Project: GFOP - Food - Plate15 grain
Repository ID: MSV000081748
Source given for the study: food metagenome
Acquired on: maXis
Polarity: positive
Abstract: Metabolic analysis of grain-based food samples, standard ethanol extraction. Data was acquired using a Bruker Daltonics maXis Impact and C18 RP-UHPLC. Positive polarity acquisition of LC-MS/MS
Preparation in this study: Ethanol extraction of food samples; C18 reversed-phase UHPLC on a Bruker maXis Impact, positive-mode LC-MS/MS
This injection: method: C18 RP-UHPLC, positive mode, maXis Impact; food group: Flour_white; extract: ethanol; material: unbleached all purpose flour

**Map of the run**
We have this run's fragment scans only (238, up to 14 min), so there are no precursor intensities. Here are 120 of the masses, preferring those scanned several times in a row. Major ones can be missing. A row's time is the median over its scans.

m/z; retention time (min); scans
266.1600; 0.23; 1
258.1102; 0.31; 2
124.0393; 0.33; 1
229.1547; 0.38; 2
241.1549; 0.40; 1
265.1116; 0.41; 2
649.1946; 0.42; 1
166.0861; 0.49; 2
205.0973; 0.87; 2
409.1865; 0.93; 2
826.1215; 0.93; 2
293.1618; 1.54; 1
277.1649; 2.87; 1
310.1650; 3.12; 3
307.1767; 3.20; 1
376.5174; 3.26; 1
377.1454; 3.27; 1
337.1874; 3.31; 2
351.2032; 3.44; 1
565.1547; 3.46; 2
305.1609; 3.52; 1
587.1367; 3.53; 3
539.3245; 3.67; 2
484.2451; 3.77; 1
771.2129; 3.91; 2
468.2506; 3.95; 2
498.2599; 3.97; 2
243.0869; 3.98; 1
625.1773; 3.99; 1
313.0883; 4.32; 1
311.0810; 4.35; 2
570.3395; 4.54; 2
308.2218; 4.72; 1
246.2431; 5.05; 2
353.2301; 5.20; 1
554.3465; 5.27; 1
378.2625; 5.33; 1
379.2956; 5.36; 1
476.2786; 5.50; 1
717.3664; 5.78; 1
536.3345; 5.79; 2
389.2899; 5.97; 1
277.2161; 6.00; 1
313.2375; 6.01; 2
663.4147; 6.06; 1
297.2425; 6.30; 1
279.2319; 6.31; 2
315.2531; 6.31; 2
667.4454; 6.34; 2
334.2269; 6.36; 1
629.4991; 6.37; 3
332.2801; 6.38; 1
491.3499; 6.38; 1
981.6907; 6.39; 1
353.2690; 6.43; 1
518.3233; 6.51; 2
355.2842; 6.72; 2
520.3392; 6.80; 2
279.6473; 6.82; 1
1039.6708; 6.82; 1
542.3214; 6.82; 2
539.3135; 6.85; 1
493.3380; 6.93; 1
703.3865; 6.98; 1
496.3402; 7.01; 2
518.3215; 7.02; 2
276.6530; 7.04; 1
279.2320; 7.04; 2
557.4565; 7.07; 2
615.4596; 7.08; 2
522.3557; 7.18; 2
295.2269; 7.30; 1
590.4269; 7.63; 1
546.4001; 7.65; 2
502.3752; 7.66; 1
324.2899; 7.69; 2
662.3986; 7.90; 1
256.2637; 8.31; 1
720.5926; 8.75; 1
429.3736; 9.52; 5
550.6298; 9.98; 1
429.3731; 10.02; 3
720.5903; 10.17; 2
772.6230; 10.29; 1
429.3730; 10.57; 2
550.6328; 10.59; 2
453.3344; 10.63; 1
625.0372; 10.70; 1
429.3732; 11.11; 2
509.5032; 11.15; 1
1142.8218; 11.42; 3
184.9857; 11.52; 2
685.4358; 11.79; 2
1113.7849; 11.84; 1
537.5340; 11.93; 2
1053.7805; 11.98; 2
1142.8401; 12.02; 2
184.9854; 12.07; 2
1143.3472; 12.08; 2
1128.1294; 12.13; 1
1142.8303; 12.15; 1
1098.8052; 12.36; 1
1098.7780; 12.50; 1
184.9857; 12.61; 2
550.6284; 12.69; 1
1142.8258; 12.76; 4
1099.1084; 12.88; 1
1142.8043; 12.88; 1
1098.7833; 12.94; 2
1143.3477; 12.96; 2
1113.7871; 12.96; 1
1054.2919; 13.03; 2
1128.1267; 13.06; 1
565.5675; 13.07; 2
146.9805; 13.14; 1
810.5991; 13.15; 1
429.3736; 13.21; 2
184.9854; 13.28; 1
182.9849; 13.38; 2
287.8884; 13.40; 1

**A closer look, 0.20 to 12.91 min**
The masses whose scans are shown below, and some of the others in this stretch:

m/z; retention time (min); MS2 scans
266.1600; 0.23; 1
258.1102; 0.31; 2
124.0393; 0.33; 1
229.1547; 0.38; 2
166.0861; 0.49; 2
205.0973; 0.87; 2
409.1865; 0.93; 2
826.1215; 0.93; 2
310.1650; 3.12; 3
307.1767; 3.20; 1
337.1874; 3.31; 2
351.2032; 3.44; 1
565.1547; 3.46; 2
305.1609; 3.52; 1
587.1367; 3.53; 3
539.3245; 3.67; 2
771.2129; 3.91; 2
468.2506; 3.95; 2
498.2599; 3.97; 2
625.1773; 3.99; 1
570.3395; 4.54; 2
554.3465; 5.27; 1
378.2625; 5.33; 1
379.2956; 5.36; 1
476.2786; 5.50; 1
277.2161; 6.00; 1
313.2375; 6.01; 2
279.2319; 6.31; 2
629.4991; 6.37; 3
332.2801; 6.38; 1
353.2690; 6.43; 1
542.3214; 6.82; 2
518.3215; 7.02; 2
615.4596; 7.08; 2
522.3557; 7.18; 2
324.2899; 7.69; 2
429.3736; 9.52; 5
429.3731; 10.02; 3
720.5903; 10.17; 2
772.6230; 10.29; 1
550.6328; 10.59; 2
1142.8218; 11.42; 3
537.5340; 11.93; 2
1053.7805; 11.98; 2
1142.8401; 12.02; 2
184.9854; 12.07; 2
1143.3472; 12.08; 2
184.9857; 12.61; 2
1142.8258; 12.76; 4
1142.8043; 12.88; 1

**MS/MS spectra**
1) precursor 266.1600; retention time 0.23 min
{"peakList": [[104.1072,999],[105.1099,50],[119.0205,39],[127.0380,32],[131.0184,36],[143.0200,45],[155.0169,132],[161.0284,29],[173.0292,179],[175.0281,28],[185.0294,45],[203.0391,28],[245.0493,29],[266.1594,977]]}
Precursor loses C6H10O5 to 104.1072. By mass alone: 104.1072 C5H14NO+. No confident formula. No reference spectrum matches.

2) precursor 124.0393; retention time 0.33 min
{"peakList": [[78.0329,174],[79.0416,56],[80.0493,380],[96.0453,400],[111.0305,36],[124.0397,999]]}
Precursor loses CO to 96.0453, CO2 to 80.0493, CH2O2 to 78.0329. Best ion formula, uncertain: C6H6NO2+. This spectrum alone may not be enough to confirm it.
Chance of each structure for C6H5NO2 [M+H]+:
- 31% nicotinic acid, O=C(O)c1cccnc1
- 5% Isonicotinic acid, O=C(O)c1ccncc1
- 64% something else

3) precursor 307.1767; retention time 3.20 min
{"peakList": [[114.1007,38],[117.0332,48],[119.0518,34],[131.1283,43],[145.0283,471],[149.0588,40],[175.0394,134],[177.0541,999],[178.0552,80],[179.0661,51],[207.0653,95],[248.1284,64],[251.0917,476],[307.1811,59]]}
Likely Feruloyl agmatine, COc1cc(C=CC(=O)NCCCCNC(=N)N)ccc1O or a close isomer (C15H22N4O3, [M+H]+). Likely class: Cinnamic acids and derivatives.
Chance of each structure for C15H22N4O3 [M+H]+:
- 29% Feruloyl agmatine, COc1cc(C=CC(=O)NCCCCNC(=N)N)ccc1O
- 71% something else

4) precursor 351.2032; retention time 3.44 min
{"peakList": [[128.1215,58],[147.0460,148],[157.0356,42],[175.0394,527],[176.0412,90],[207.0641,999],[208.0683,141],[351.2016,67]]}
Likely formula C17H26N4O4 ([M+H]+, ion C17H27N4O4+). Likely class: Cinnamic acids and derivatives.
Chance of each structure for C17H26N4O4 [M+H]+:
- 11% CNC(=N)NCCCCNC(=O)C=Cc1cc(OC)c(O)c(OC)c1 (in silico)
- 89% something else

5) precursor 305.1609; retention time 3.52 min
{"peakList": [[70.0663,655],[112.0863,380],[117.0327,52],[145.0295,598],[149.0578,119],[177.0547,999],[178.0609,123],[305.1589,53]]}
Likely formula C15H20N4O3 ([M+H]+, ion C15H21N4O3+). Likely class: Cinnamic acids and derivatives.
Chance of each structure for C15H20N4O3 [M+H]+:
- 17% COc1cc(C=CC(=O)NC2CCCN2C(=N)N)ccc1O (in silico)
- 6% COc1ccc(C=CC(=O)NC2CCCN2C(=N)N)cc1O
- 77% something else

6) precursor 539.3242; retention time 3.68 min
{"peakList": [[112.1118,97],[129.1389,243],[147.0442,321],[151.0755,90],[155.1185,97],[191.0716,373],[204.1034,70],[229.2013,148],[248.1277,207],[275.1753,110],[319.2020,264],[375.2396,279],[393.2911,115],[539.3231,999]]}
Likely formula C30H42N4O5 ([M+H]+, ion C30H43N4O5+).
Chance of each structure for C30H42N4O5 [M+H]+:
- 13% COc1ccc(C=CC(=O)N2CCCCNCCCNC(c3ccc(O)cc3)CC(=O)NCCC2)cc1OC (in silico)
- 87% something else

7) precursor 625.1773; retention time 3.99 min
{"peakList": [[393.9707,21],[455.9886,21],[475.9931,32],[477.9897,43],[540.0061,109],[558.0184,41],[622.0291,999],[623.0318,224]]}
The ion is C28H33O16+. Much of the strong signal is not assigned to this ion.

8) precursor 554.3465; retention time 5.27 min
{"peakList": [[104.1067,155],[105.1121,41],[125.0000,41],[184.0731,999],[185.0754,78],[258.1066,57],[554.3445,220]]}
Likely formula C26H52NO9P ([M+H]+, ion C26H53NO9P+). Likely class: Glycerophospholipids.
Chance of each structure for C26H52NO9P [M+H]+:
- 9% CC(=O)OC(COCCCCCCCCCCCCCCCC(=O)O)COP(=O)([O-])OCC[N+](C)(C)C
- 91% something else

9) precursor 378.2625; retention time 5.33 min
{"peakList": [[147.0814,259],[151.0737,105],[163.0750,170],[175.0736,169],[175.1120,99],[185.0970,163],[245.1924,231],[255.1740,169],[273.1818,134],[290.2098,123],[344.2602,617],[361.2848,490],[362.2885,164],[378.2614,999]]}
No confident formula. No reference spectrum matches.

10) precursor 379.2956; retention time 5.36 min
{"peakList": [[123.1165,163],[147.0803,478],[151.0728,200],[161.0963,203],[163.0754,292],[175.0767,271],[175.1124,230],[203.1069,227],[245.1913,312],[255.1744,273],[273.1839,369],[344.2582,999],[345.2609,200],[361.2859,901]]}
Precursor loses H2O to 361.2859, H2O + NH3 to 344.2582. Likely formula C22H38N2O3 ([M+H]+, ion C22H39N2O3+).

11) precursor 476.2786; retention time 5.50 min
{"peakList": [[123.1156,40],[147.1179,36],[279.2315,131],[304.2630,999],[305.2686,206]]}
Ranked ion formulas (unconfirmed): C22H42N3O6S+, score 0.15. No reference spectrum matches.

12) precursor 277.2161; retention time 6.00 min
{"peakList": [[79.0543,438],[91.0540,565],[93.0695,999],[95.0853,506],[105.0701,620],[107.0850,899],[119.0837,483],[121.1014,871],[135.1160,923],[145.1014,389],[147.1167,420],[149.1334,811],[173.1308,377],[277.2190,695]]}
By mass alone: 121.1014 C9H13+, 107.0850 C8H11+, 105.0701 C8H9+, 93.0695 C7H9+, 91.0540 C7H7+. No confident formula. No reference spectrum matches.

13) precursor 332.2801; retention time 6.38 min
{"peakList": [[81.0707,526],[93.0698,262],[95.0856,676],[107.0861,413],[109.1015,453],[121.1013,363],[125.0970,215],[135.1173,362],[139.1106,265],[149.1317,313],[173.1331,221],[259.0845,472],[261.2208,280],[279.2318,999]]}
Best ion formula, uncertain: C18H38NO4+.

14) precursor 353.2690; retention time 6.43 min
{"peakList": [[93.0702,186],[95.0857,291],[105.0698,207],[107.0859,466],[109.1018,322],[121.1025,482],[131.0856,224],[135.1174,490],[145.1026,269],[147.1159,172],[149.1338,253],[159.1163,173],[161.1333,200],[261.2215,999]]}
Tentatively the lipid MG 18:3 (C21H36O4, [M+H]+).

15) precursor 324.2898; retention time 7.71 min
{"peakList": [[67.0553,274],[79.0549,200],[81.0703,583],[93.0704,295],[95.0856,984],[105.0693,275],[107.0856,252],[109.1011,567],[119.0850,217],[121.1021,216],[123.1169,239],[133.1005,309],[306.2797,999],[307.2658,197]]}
Precursor loses H2O to 306.2797. Likely formula C20H37NO2 ([M+H]+, ion C20H38NO2+).

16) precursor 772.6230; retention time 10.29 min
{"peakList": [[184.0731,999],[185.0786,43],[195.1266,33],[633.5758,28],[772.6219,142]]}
Tentatively the lipid PC O-36:2 (C44H86NO7P, [M+H]+).

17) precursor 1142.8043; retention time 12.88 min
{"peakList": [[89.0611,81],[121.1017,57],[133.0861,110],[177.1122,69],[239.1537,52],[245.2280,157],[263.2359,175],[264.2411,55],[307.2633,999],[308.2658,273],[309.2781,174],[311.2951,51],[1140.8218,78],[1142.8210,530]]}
By mass alone: 133.0861 C6H13O3+, 121.1017 C9H13+. No confident formula. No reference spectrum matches.

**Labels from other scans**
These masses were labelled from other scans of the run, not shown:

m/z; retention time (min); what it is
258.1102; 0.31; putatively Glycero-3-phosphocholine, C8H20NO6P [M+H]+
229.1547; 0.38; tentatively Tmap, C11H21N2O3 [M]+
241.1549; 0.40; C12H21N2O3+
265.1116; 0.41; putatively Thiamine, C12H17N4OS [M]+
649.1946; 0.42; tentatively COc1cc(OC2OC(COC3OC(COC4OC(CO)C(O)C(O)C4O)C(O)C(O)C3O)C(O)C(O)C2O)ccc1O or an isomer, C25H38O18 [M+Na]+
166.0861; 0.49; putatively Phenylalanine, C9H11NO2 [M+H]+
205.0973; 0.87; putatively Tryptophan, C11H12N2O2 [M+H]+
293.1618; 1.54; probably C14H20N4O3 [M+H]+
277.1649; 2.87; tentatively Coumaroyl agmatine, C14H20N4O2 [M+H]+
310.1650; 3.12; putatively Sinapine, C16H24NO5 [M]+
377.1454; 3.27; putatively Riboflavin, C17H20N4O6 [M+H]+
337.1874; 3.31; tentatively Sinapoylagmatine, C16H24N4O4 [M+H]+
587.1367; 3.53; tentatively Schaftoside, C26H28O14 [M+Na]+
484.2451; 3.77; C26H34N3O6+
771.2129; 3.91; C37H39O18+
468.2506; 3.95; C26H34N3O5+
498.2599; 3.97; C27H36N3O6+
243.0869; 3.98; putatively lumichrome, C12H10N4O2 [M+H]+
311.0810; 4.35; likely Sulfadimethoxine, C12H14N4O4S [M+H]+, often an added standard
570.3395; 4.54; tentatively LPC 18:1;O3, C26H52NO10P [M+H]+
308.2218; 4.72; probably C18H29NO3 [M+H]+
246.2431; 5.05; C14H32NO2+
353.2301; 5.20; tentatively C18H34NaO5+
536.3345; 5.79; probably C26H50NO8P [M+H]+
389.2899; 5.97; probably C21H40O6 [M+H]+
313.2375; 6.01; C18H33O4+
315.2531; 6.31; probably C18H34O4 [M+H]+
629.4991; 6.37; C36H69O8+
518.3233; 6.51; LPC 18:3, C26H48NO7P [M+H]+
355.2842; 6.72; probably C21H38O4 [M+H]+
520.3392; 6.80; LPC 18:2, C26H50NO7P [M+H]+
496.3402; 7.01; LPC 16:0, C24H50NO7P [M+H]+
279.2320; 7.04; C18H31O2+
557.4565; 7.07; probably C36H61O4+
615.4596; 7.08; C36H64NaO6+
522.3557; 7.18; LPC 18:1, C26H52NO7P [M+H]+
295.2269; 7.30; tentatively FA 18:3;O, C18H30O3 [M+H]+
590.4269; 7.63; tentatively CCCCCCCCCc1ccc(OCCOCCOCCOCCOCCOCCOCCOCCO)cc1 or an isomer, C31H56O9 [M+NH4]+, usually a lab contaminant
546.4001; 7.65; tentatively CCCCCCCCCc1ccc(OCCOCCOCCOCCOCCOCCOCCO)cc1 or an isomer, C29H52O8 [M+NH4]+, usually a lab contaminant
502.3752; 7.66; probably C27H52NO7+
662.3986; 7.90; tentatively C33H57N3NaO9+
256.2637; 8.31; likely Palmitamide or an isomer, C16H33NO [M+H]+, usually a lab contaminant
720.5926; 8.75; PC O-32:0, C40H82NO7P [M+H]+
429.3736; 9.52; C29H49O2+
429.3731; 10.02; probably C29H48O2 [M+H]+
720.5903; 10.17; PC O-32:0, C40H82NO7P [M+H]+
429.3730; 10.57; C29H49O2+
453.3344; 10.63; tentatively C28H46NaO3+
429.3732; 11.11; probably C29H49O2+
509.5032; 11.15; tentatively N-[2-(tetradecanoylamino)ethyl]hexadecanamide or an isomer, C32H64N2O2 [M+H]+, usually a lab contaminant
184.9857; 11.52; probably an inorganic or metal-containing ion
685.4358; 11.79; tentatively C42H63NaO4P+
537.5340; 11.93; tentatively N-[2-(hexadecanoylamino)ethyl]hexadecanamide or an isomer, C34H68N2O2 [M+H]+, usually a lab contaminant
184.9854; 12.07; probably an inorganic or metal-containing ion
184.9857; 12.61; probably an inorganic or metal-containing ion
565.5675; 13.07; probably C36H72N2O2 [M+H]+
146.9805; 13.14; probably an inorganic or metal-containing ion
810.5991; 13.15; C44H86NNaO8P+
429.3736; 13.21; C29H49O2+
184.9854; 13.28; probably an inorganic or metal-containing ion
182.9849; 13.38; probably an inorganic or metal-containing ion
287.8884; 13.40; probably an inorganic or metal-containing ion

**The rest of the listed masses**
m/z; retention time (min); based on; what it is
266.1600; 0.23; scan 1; not assigned
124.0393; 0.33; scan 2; tentatively C6H6NO2+
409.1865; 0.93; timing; probably [2M+H]+ of the molecule that gives 205.0973 (putatively Tryptophan)
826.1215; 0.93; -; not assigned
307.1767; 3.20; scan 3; likely Feruloyl agmatine or an isomer, C15H22N4O3 [M+H]+
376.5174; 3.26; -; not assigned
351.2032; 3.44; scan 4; probably C17H26N4O4 [M+H]+
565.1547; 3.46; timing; probably [M+H]+ of the molecule that gives 587.1367 (tentatively Schaftoside)
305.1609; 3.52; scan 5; probably C15H20N4O3 [M+H]+
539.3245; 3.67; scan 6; probably C30H42N4O5 [M+H]+
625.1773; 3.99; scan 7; probably C28H33O16+ (the spectrum may be mixed)
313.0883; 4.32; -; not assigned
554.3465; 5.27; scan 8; probably C26H52NO9P [M+H]+
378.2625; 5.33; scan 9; not assigned
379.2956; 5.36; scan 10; probably C22H38N2O3 [M+H]+
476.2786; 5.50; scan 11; not assigned
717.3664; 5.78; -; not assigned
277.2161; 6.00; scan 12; not assigned
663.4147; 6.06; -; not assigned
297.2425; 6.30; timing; probably [M+H-H2O]+ of the molecule that gives 315.2531 (C18H34O4)
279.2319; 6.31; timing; probably [M+H-2H2O]+ of the molecule that gives 315.2531 (C18H34O4)
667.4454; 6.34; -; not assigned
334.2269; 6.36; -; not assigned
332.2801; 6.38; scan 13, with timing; probably [M+NH4]+ of the molecule that gives 315.2531 (C18H34O4)
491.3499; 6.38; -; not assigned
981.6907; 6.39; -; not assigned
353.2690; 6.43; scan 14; tentatively MG 18:3, C21H36O4 [M+H]+
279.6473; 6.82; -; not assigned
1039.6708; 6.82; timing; probably [2M+H]+ of the molecule that gives 520.3392 (LPC 18:2)
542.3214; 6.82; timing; probably [M+Na]+ of the molecule that gives 520.3392 (LPC 18:2)
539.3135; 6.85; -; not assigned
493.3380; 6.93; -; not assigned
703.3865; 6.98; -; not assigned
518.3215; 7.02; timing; probably [M+Na]+ of the molecule that gives 496.3402 (LPC 16:0)
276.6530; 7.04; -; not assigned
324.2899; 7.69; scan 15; probably C20H37NO2 [M+H]+
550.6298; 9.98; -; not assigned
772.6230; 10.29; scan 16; tentatively PC O-36:2, C44H86NO7P [M+H]+
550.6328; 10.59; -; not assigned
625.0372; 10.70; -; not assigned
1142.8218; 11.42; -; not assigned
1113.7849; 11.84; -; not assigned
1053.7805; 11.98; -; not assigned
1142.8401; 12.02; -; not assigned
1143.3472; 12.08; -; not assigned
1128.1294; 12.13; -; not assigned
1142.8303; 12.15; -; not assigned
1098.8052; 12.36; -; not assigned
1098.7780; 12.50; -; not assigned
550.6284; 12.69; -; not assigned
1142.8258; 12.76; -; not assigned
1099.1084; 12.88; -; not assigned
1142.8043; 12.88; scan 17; not assigned
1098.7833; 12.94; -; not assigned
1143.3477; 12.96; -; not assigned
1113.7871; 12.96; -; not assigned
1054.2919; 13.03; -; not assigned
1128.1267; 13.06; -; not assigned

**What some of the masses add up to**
- At 0.87 min, 2 masses probably come from one molecule, putatively Tryptophan (C11H12N2O2): 205.0973 [M+H]+ and 409.1865 [2M+H]+.
- At 3.53 min, 2 masses probably come from one molecule, tentatively Schaftoside (C26H28O14): 587.1367 [M+Na]+ and 565.1547 [M+H]+.
- At 6.31 min, 4 masses probably come from one molecule, C18H34O4: 315.2531 [M+H]+, 332.2801 [M+NH4]+, 297.2425 [M+H-H2O]+ and 279.2319 [M+H-2H2O]+.
- At 6.80 min, 3 masses probably come from one molecule, LPC 18:2 (C26H50NO7P): 520.3392 [M+H]+, 542.3214 [M+Na]+ and 1039.6708 [2M+H]+.
- At 7.01 min, 2 masses probably come from one molecule, LPC 16:0 (C24H50NO7P): 496.3402 [M+H]+ and 518.3215 [M+Na]+.